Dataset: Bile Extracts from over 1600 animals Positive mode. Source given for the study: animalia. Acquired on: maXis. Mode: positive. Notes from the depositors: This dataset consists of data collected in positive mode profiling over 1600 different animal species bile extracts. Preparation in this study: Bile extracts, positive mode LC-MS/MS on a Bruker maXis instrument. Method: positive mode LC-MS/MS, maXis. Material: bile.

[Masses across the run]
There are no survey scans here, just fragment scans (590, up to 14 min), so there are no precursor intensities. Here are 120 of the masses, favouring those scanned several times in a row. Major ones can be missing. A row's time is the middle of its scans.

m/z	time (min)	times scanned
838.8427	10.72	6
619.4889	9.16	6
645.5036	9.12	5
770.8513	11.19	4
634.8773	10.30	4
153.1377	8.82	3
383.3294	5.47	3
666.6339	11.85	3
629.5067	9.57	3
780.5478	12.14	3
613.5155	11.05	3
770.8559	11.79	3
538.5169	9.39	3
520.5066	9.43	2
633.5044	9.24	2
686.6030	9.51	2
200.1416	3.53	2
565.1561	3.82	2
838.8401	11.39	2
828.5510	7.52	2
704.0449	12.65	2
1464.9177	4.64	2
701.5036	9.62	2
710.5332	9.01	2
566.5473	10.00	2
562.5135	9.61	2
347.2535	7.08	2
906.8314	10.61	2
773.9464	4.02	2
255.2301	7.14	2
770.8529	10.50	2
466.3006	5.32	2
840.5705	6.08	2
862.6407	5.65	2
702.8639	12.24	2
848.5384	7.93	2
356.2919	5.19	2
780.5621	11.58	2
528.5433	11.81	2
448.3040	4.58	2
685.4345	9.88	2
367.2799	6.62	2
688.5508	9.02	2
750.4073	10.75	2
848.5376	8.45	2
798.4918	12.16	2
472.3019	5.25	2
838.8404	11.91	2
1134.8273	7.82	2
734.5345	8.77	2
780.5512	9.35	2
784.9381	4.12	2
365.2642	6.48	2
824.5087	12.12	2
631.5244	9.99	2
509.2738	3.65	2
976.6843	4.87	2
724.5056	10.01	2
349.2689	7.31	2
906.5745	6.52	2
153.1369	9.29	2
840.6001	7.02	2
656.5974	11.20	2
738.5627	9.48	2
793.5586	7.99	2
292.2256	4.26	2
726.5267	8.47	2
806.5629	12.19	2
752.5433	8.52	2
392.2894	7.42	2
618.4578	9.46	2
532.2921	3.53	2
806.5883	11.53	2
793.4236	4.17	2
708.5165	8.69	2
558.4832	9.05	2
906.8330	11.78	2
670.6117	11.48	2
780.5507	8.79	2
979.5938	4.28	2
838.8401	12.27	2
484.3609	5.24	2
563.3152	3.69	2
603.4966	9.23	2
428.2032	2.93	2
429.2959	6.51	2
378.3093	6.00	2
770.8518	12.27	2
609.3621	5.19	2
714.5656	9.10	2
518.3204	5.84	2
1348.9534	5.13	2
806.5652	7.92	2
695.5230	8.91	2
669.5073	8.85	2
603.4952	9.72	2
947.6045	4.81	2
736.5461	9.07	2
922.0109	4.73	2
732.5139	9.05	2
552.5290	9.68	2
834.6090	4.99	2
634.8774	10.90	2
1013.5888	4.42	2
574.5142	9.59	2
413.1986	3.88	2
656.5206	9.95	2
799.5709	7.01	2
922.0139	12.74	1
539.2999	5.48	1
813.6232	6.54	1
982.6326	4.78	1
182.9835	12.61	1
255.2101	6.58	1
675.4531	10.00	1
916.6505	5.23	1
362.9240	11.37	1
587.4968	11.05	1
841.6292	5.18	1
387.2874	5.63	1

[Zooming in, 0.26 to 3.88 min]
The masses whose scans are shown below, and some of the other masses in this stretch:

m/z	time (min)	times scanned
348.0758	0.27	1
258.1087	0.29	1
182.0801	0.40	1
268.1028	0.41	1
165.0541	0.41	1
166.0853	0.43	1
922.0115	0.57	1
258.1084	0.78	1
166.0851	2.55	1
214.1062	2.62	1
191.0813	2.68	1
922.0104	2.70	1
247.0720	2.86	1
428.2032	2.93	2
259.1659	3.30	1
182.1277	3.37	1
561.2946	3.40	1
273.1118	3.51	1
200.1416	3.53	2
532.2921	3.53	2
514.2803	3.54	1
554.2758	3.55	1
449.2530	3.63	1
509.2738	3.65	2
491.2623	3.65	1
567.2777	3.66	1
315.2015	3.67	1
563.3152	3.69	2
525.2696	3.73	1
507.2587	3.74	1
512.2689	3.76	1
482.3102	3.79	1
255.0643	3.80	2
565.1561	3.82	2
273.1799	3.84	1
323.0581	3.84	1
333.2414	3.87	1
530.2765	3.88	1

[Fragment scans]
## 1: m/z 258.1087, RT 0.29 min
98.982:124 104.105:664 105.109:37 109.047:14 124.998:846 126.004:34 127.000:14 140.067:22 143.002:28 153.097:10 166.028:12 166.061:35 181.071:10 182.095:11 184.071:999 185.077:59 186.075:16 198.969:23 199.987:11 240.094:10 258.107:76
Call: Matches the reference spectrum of Glycero-3-phosphocholine. Formula C8H20NO6P, ion [M+H]+, structure C[N+](C)(C)CCOP(=O)([O-])OCC(O)CO. Belongs to Lipids and lipid-like molecules / Glycerophospholipids.
Peaks: 98.982: H4O4P+ | 104.105: C5H14NO+ choline | 124.998: C2H6O4P+ | 166.061: C5H13NO3P+ loss of C3H8O3 | 184.071: C5H15NO4P+ phosphocholine head group | 258.107: C8H21NO6P+ (precursor)

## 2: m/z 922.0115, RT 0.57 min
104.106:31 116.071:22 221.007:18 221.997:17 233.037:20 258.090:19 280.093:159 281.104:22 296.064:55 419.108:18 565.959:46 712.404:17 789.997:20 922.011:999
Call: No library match. No formula scored well. Low-mass fragments fit 116.071 C5H10NO2+, 104.106 C5H14NO+. Commonly read as 104.106 (choline), though other structures fit.

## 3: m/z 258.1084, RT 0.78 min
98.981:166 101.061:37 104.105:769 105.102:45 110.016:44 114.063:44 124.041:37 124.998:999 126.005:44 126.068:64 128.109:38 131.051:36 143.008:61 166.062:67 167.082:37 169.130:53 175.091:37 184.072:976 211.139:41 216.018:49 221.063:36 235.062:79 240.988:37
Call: Formula C8H20NO6P, ion [M+H]+. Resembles Glycero-3-phosphocholine (C[N+](C)(C)CCOP(=O)([O-])OCC(O)CO) but not peak for peak; possibly an isomer.
Peaks: 104.105: C5H14NO+ | 124.998: C2H6O4P+ | 166.062: C5H13NO3P+ loss of C3H8O3 | 184.072: C5H15NO4P+ loss of C3H6O2

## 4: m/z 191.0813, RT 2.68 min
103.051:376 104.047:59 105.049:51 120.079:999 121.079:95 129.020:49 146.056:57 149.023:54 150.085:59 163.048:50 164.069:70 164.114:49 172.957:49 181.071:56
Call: Likely formula C10H10N2O2 ([M+H]+, ion C10H11N2O2+). Confidence 0.94.
Peaks: 103.051: C3H7N2O2+ loss of C7H4 | 104.047: C7H6N+ loss of C3H5NO2 | 120.079: C8H10N+ loss of C2HNO2 | 163.048: C8H7N2O2+ loss of C2H4 | 164.069: C9H10NO2+ loss of HCN

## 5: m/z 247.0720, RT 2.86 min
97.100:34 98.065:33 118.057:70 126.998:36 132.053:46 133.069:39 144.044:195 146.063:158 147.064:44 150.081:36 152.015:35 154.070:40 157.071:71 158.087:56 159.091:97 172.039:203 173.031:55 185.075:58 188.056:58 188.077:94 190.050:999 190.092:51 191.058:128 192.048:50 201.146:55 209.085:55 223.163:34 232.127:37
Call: Ion formula probably C12H11N2O4+. This scan alone may not settle the call. Confidence 0.70.
Peaks: 144.044: C9H6NO+ | 159.091: C10H11N2+ loss of C2O4 | 172.039: C10H6NO2+ loss of C2H5NO2 | 190.050: C10H8NO3+ loss of C2H3NO

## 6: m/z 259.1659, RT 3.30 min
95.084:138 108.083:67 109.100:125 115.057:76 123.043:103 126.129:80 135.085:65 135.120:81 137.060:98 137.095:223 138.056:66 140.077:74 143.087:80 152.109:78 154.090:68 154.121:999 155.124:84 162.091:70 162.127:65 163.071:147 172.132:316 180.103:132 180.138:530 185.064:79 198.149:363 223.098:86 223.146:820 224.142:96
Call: Likely formula C12H22N2O4 ([M+H]+, ion C12H23N2O4+). Confidence 0.80.
Peaks: 95.084: C7H11+ | 109.100: C8H13+ | 123.043: C7H7O2+ | 137.060: C8H9O2+ | 137.095: C9H13O+ | 154.121: C9H16NO+ | 162.091: C10H12NO+ | 162.127: C11H16N+ | 163.071: C5H11N2O4+ loss of C7H12 | 172.132: C9H18NO2+ loss of C3H5NO2 | 180.103: C10H14NO2+ | 180.138: C11H18NO+ loss of CH5NO3 | 198.149: C11H20NO2+ loss of CH3NO2 | 223.146: C12H19N2O2+ loss of 2 H2O

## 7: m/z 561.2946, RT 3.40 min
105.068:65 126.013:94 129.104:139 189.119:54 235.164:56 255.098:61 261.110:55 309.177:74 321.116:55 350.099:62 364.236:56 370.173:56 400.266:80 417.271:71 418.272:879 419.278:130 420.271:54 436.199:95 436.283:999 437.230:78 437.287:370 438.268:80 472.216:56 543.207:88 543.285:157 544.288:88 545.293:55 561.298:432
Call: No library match. Ranked ion formulas (unconfirmed): C33H41N2O6+, score 0.25. Losses from the precursor: H2O to 543.285.

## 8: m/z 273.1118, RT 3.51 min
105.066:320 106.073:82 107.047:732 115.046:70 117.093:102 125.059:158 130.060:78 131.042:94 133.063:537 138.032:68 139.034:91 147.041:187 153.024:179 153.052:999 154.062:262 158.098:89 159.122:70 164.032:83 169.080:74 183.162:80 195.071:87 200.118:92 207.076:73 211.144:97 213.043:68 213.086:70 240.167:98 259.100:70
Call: Likely formula C16H16O4 ([M+H]+, ion C16H17O4+). Confidence 0.78.
Peaks: 107.047: C7H7O+ | 125.059: C7H9O2+ | 133.063: C9H9O+ | 153.052: C8H9O3+
Structure candidates for C16H16O4 [M+H]+, most likely first: 3-(4-hydroxyphenyl)-8-methoxy-3,4-dihydro-2H-chromen-7-ol, COc1c(O)ccc2c1OCC(c1ccc(O)cc1)C2 0.23 | 2-(2-hydroxyphenyl)-5-methoxy-3,4-dihydro-2H-chromen-7-ol, COc1cc(O)cc2c1CCC(c1ccccc1O)O2 0.06 | 6-O-Methylequol, COc1cc2c(cc1O)OCC(c1ccc(O)cc1)C2 0.05 | 2-(4-hydroxyphenyl)-5-methoxy-3,4-dihydro-2H-chromen-7-ol, COc1cc(O)cc2c1CCC(c1ccc(O)cc1)O2 0.04 | none of these 0.62

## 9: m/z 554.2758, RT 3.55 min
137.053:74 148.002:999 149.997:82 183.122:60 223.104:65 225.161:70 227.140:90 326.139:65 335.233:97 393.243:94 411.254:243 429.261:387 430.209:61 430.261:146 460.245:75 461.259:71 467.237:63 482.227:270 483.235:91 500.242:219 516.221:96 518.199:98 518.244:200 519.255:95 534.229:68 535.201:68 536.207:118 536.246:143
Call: Likely formula C26H45NO8S ([M+Na]+, ion C26H45NNaO8S+). Confidence 0.98. Class: Steroids and steroid derivatives.
Peaks: 149.997: C5H5NNaOS+ | 461.259: C23H41O7S+ loss of C3H4NNaO

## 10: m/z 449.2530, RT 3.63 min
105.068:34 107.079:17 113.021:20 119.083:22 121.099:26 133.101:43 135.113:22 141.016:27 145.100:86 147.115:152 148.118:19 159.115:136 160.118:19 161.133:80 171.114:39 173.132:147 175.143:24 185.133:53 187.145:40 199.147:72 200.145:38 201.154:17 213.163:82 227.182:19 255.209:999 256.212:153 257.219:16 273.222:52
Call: [M+H-H2O]+ of C25H38O8; probably Androsterone glucuronide, CC12CCC3C(CCC4CC(OC5OC(C(=O)O)C(O)C(O)C5O)CCC43C)C1CCC2=O or a near isomer. Confidence 0.86. Class: Steroids and steroid derivatives.
Peaks: 133.101: C10H13+ | 145.100: C11H13+ | 147.115: C11H15+ | 159.115: C12H15+ | 161.133: C12H17+ | 173.132: C13H17+ | 185.133: C14H17+ | 187.145: C14H19+ | 199.147: C15H19+ | 213.163: C16H21+ | 255.209: C19H27+ | 273.222: C19H29O+
Structure candidates for C25H38O8 [M+H-H2O]+, most likely first: Androsterone glucuronide, CC12CCC3C(CCC4CC(OC5OC(C(=O)O)C(O)C(O)C5O)CCC43C)C1CCC2=O 0.43 | CC12CCC3C(CCC4CC(OC(=O)C(O)C(O)C(O)C(O)C=O)CCC43C)C1CCC2=O 0.05 | 5alpha-dihydrotestosterone 17-O-(beta-glucuronate), CC12CCC(=O)CC1CCC1C2CCC2(C)C(OC3OC(C(=O)O)C(O)C(O)C3O)CCC12 0.05 | none of these 0.47

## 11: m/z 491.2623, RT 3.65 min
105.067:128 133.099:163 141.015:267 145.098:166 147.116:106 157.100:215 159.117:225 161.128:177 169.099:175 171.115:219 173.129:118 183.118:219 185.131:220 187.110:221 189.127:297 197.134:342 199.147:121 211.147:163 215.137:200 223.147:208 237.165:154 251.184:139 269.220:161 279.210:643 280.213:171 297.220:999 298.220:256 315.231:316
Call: Ion formula probably C27H39O8+. This scan alone may not settle the call. Confidence 0.76.
Peaks: 133.099: C10H13+ | 147.116: C11H15+ | 157.100: C12H13+ | 159.117: C12H15+ | 169.099: C13H13+ | 171.115: C13H15+ | 183.118: C14H15+ | 185.131: C14H17+ | 187.110: C13H15O+ | 189.127: C13H17O+ | 199.147: C15H19+ | 211.147: C16H19+ | 223.147: C17H19+ | 237.165: C18H21+ | 251.184: C12H27O5+ | 279.210: C21H27+ | 297.220: C21H29O+ | 315.231: C21H31O2+

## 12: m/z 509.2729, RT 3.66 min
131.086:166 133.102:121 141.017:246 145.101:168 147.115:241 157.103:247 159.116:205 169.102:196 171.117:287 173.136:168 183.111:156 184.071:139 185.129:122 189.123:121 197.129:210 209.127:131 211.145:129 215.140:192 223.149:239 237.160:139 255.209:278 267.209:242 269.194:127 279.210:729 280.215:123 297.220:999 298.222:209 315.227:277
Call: Ion formula probably C27H41O9+. This ion alone may not settle the call. Confidence 0.55.
Peaks: 131.086: C10H11+ | 141.017: C6H5O4+ | 145.101: C11H13+ | 147.115: C11H15+ | 159.116: C12H15+ | 169.102: C13H13+ | 171.117: C13H15+ | 197.129: C15H17+ | 211.145: C16H19+ | 215.140: C15H19O+ | 223.149: C17H19+ | 237.160: C18H21+ | 255.209: C19H27+ | 267.209: C20H27+ | 279.210: C21H27+ | 297.220: C21H29O+ | 315.227: C21H31O2+

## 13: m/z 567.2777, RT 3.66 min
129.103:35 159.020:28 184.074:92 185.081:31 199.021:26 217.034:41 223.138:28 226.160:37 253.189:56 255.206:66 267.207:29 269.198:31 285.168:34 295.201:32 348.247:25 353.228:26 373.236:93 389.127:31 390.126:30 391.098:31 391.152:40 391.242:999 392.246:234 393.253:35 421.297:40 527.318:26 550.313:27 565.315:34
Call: Ion formula probably C27H44NaO11+. Confidence 0.52.
Peaks: 217.034: C8H9O7+ | 391.152: C15H28NaO10+ | 391.242: C21H36NaO5+ | 421.297: C25H41O5+

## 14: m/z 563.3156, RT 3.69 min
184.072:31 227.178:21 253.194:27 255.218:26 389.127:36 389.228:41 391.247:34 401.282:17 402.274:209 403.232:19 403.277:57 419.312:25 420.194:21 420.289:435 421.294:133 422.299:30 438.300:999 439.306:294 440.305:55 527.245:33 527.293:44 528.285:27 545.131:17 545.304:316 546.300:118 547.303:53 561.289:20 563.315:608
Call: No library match. Ranked ion formulas (unconfirmed): C26H47N2O11+, score 0.28; C33H43N2O6+, score 0.17; C33H41F2N4O2+, score 0.10. Losses from the precursor: H2O to 545.304.

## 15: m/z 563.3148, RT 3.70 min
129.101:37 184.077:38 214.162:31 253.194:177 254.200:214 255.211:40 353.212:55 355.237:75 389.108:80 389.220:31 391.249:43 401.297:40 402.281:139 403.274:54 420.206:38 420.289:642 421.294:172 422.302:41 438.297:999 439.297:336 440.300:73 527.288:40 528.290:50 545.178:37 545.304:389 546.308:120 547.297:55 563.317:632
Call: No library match. Ranked ion formulas (unconfirmed): C26H47N2O11+, score 0.27. Losses from the precursor: H2O to 545.304.

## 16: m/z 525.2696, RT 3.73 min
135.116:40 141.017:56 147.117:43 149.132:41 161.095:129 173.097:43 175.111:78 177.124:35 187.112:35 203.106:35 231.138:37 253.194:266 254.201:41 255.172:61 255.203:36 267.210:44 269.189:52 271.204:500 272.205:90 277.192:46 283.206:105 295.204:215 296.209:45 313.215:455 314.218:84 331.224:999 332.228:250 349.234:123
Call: Likely formula C27H40O10 ([M+H]+, ion C27H41O10+). Confidence 0.90. Class: Steroids and steroid derivatives.
Peaks: 141.017: C6H5O4+ | 147.117: C11H15+ | 149.132: C11H17+ | 161.095: C11H13O+ | 173.097: C12H13O+ | 175.111: C12H15O+ | 253.194: C19H25+ | 255.172: C18H23O+ | 267.210: C20H27+ | 269.189: C19H25O+ | 271.204: C19H27O+ | 277.192: C21H25+ | 283.206: C20H27O+ | 295.204: C21H27O+ | 313.215: C21H29O2+ | 331.224: C21H31O3+ | 349.234: C21H33O4+
Structure candidates, most likely first: CC12CC(=O)C3C(CCC4CC(OC5OC(C(=O)O)C(O)C(O)C5O)CCC43C)C1CCC2C(=O)CO as [M+H]+ 0.17 | Cortolone-3-glucuronide, CC12CC(OC3OC(C(=O)O)C(O)C(O)C3O)CCC1CCC1C2C(=O)CC2(C)C1CCC2(O)C(O)CO as [M+H-H2O]+ 0.11 | CC12CC(=O)C3C(CCC4CC(O)CCC43C)C1CCC2C(=O)COC1OC(C(=O)O)C(O)C(O)C1O as [M+H]+ 0.10 | none of these 0.62

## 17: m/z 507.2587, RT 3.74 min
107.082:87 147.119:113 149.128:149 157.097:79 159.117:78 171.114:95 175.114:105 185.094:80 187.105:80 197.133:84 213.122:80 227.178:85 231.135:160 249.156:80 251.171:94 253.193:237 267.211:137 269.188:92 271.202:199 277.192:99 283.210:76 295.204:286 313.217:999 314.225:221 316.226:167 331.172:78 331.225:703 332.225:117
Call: Comes out with scan 16, and together they fit one molecule, C27H40O10, as [M+H]+ there and [M+H-H2O]+ here. That would make the ion C27H39O9+.
Peaks: 159.117: C12H15+ | 171.114: C13H15+ | 185.094: C13H13O+ | 197.133: C15H17+ | 227.178: C17H23+ | 231.135: C15H19O2+ | 253.193: C19H25+ | 267.211: C20H27+ | 269.188: C19H25O+ | 271.202: C19H27O+ | 277.192: C21H25+ | 295.204: C21H27O+ | 313.217: C21H29O2+ | 331.172: C16H27O7+ | 331.225: C21H31O3+

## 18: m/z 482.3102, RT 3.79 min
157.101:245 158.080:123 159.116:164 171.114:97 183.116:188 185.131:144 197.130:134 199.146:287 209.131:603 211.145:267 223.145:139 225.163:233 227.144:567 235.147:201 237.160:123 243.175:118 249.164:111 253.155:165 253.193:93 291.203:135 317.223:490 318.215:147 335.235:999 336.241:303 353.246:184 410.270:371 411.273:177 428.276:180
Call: Likely formula C26H43NO7 ([M+H]+, ion C26H44NO7+). Confidence 0.96. Class: Steroids and steroid derivatives.
Peaks: 157.101: C12H13+ | 158.080: C7H12NO3+ | 159.116: C12H15+ | 171.114: C13H15+ | 183.116: C14H15+ | 185.131: C14H17+ | 197.130: C15H17+ | 199.146: C15H19+ | 209.131: C16H17+ | 211.145: C16H19+ | 223.145: C17H19+ | 225.163: C17H21+ | 227.144: C16H19O+ | 235.147: C18H19+ | 243.175: C17H23O+ | 249.164: C19H21+ | 253.155: C18H21O+ | 253.193: C19H25+ | 317.223: C24H29+ | 335.235: C24H31O+ | 353.246: C24H33O2+ | 410.270: C26H36NO3+ | 428.276: C26H38NO4+ loss of 3 H2O
Structure candidates for C26H43NO7 [M+H]+, most likely first: CC(CCC(=O)NCC(=O)O)C1CCC2C3C(O)CC4C(O)C(O)CCC4(C)C3CC(O)C12C 0.06 | CC(CCC(=O)NCC(=O)O)C1CCC2C3C(O)C(O)C4CC(O)CCC4(C)C3CC(O)C12C (in silico) 0.05 | CC(CCC(=O)NCC(=O)O)C1CCC2C3C(O)CC4CC(O)CC(O)C4(C)C3CC(O)C12C (in silico) 0.03 | none of these 0.86

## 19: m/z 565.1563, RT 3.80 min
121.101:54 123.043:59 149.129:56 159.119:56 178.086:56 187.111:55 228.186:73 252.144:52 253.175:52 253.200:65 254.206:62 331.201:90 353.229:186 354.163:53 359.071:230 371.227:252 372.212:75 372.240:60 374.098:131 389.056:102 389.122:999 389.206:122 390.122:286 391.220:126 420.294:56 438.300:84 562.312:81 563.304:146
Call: Ion formula probably C26H29O14+. Confidence 0.85.
Peaks: 121.101: C9H13+ | 123.043: C7H7O2+ | 187.111: C13H15O+ | 359.071: C18H15O8+ | 389.122: C20H21O8+

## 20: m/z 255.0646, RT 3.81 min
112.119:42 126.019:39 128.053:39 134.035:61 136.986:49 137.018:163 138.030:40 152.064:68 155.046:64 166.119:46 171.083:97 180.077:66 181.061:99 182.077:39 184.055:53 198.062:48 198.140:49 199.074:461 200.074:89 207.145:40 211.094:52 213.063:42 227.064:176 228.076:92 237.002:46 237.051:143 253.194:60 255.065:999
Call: Composition C15H11O4+; not identified further.

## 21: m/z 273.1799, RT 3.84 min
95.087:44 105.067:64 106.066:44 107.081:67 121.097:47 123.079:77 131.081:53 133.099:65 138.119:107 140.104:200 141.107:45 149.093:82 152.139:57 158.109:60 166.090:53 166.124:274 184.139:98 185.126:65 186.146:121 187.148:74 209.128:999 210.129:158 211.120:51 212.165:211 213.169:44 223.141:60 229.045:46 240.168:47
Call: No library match. Ranked ion formulas (unconfirmed): C13H25N2O4+, score 0.14.

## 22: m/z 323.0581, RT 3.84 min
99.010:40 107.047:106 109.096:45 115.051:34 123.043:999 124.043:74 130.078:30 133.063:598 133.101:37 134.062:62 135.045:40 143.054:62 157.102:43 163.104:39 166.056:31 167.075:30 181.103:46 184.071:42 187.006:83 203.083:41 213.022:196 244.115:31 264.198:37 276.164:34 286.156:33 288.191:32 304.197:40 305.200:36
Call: Likely formula C15H14O6S ([M+H]+, ion C15H15O6S+). Confidence 0.86.
Peaks: 107.047: C7H7O+ | 123.043: C7H7O2+ | 133.063: C9H9O+ | 157.102: C12H13+ | 187.006: C7H7O4S+ | 213.022: C9H9O4S+
Structure candidates for C15H14O6S [M+H]+, most likely first: O=S(=O)(O)Oc1ccc(C2COc3cc(O)ccc3C2)cc1 0.23 | none of these 0.77

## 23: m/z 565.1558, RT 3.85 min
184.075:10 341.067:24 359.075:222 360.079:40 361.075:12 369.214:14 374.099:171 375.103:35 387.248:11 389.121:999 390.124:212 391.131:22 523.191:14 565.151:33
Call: Likely formula C26H28O14 ([M+H]+, ion C26H29O14+). Confidence 0.96. Class: Flavonoids.
Peaks: 359.075: C18H15O8+ | 389.121: C20H21O8+ | 565.151: C26H29O14+ (precursor)

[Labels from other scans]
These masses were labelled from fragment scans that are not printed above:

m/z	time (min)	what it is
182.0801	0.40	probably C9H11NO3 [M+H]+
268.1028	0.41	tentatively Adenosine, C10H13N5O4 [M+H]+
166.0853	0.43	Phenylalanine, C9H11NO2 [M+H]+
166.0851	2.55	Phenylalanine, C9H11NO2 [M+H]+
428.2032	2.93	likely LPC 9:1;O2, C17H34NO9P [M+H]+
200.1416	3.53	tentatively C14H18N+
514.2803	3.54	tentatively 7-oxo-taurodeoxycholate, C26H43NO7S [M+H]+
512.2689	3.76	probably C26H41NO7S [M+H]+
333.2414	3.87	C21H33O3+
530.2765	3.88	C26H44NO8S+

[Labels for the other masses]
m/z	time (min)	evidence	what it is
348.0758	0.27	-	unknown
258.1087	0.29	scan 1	putatively Glycero-3-phosphocholine, C8H20NO6P [M+H]+
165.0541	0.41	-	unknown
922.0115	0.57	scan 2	unknown
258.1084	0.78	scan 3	tentatively Glycero-3-phosphocholine or an isomer, C8H20NO6P [M+H]+
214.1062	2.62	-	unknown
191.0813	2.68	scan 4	probably C10H10N2O2 [M+H]+
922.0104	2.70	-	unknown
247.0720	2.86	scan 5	tentatively C12H11N2O4+
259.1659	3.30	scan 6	probably C12H22N2O4 [M+H]+
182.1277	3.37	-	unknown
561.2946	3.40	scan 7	unknown
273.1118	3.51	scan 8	probably C16H16O4 [M+H]+
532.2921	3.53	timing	probably [M+H]+ of the molecule that gives 554.2758 (C26H45NO8S)
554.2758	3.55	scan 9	probably C26H45NO8S [M+Na]+
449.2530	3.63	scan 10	likely Androsterone glucuronide or an isomer, C25H38O8 [M+H-H2O]+
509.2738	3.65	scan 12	tentatively C27H41O9+
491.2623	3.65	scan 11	tentatively C27H39O8+
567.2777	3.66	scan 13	tentatively C27H44NaO11+
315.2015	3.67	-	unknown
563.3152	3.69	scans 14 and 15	unknown
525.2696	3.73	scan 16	probably C27H40O10 [M+H]+
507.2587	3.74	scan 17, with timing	probably [M+H-H2O]+ of the molecule that gives 525.2696 (C27H40O10)
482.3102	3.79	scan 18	probably C26H43NO7 [M+H]+
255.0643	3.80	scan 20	probably C15H11O4+
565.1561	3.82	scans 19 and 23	probably C26H28O14 [M+H]+
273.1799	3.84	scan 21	unknown
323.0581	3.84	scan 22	probably C15H14O6S [M+H]+

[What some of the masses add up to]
- At 3.55 min, 2 masses probably come from one molecule, C26H45NO8S: 554.2758 [M+Na]+ and 532.2921 [M+H]+.
- At 3.73 min, 2 masses probably come from one molecule, C27H40O10: 525.2696 [M+H]+ and 507.2587 [M+H-H2O]+.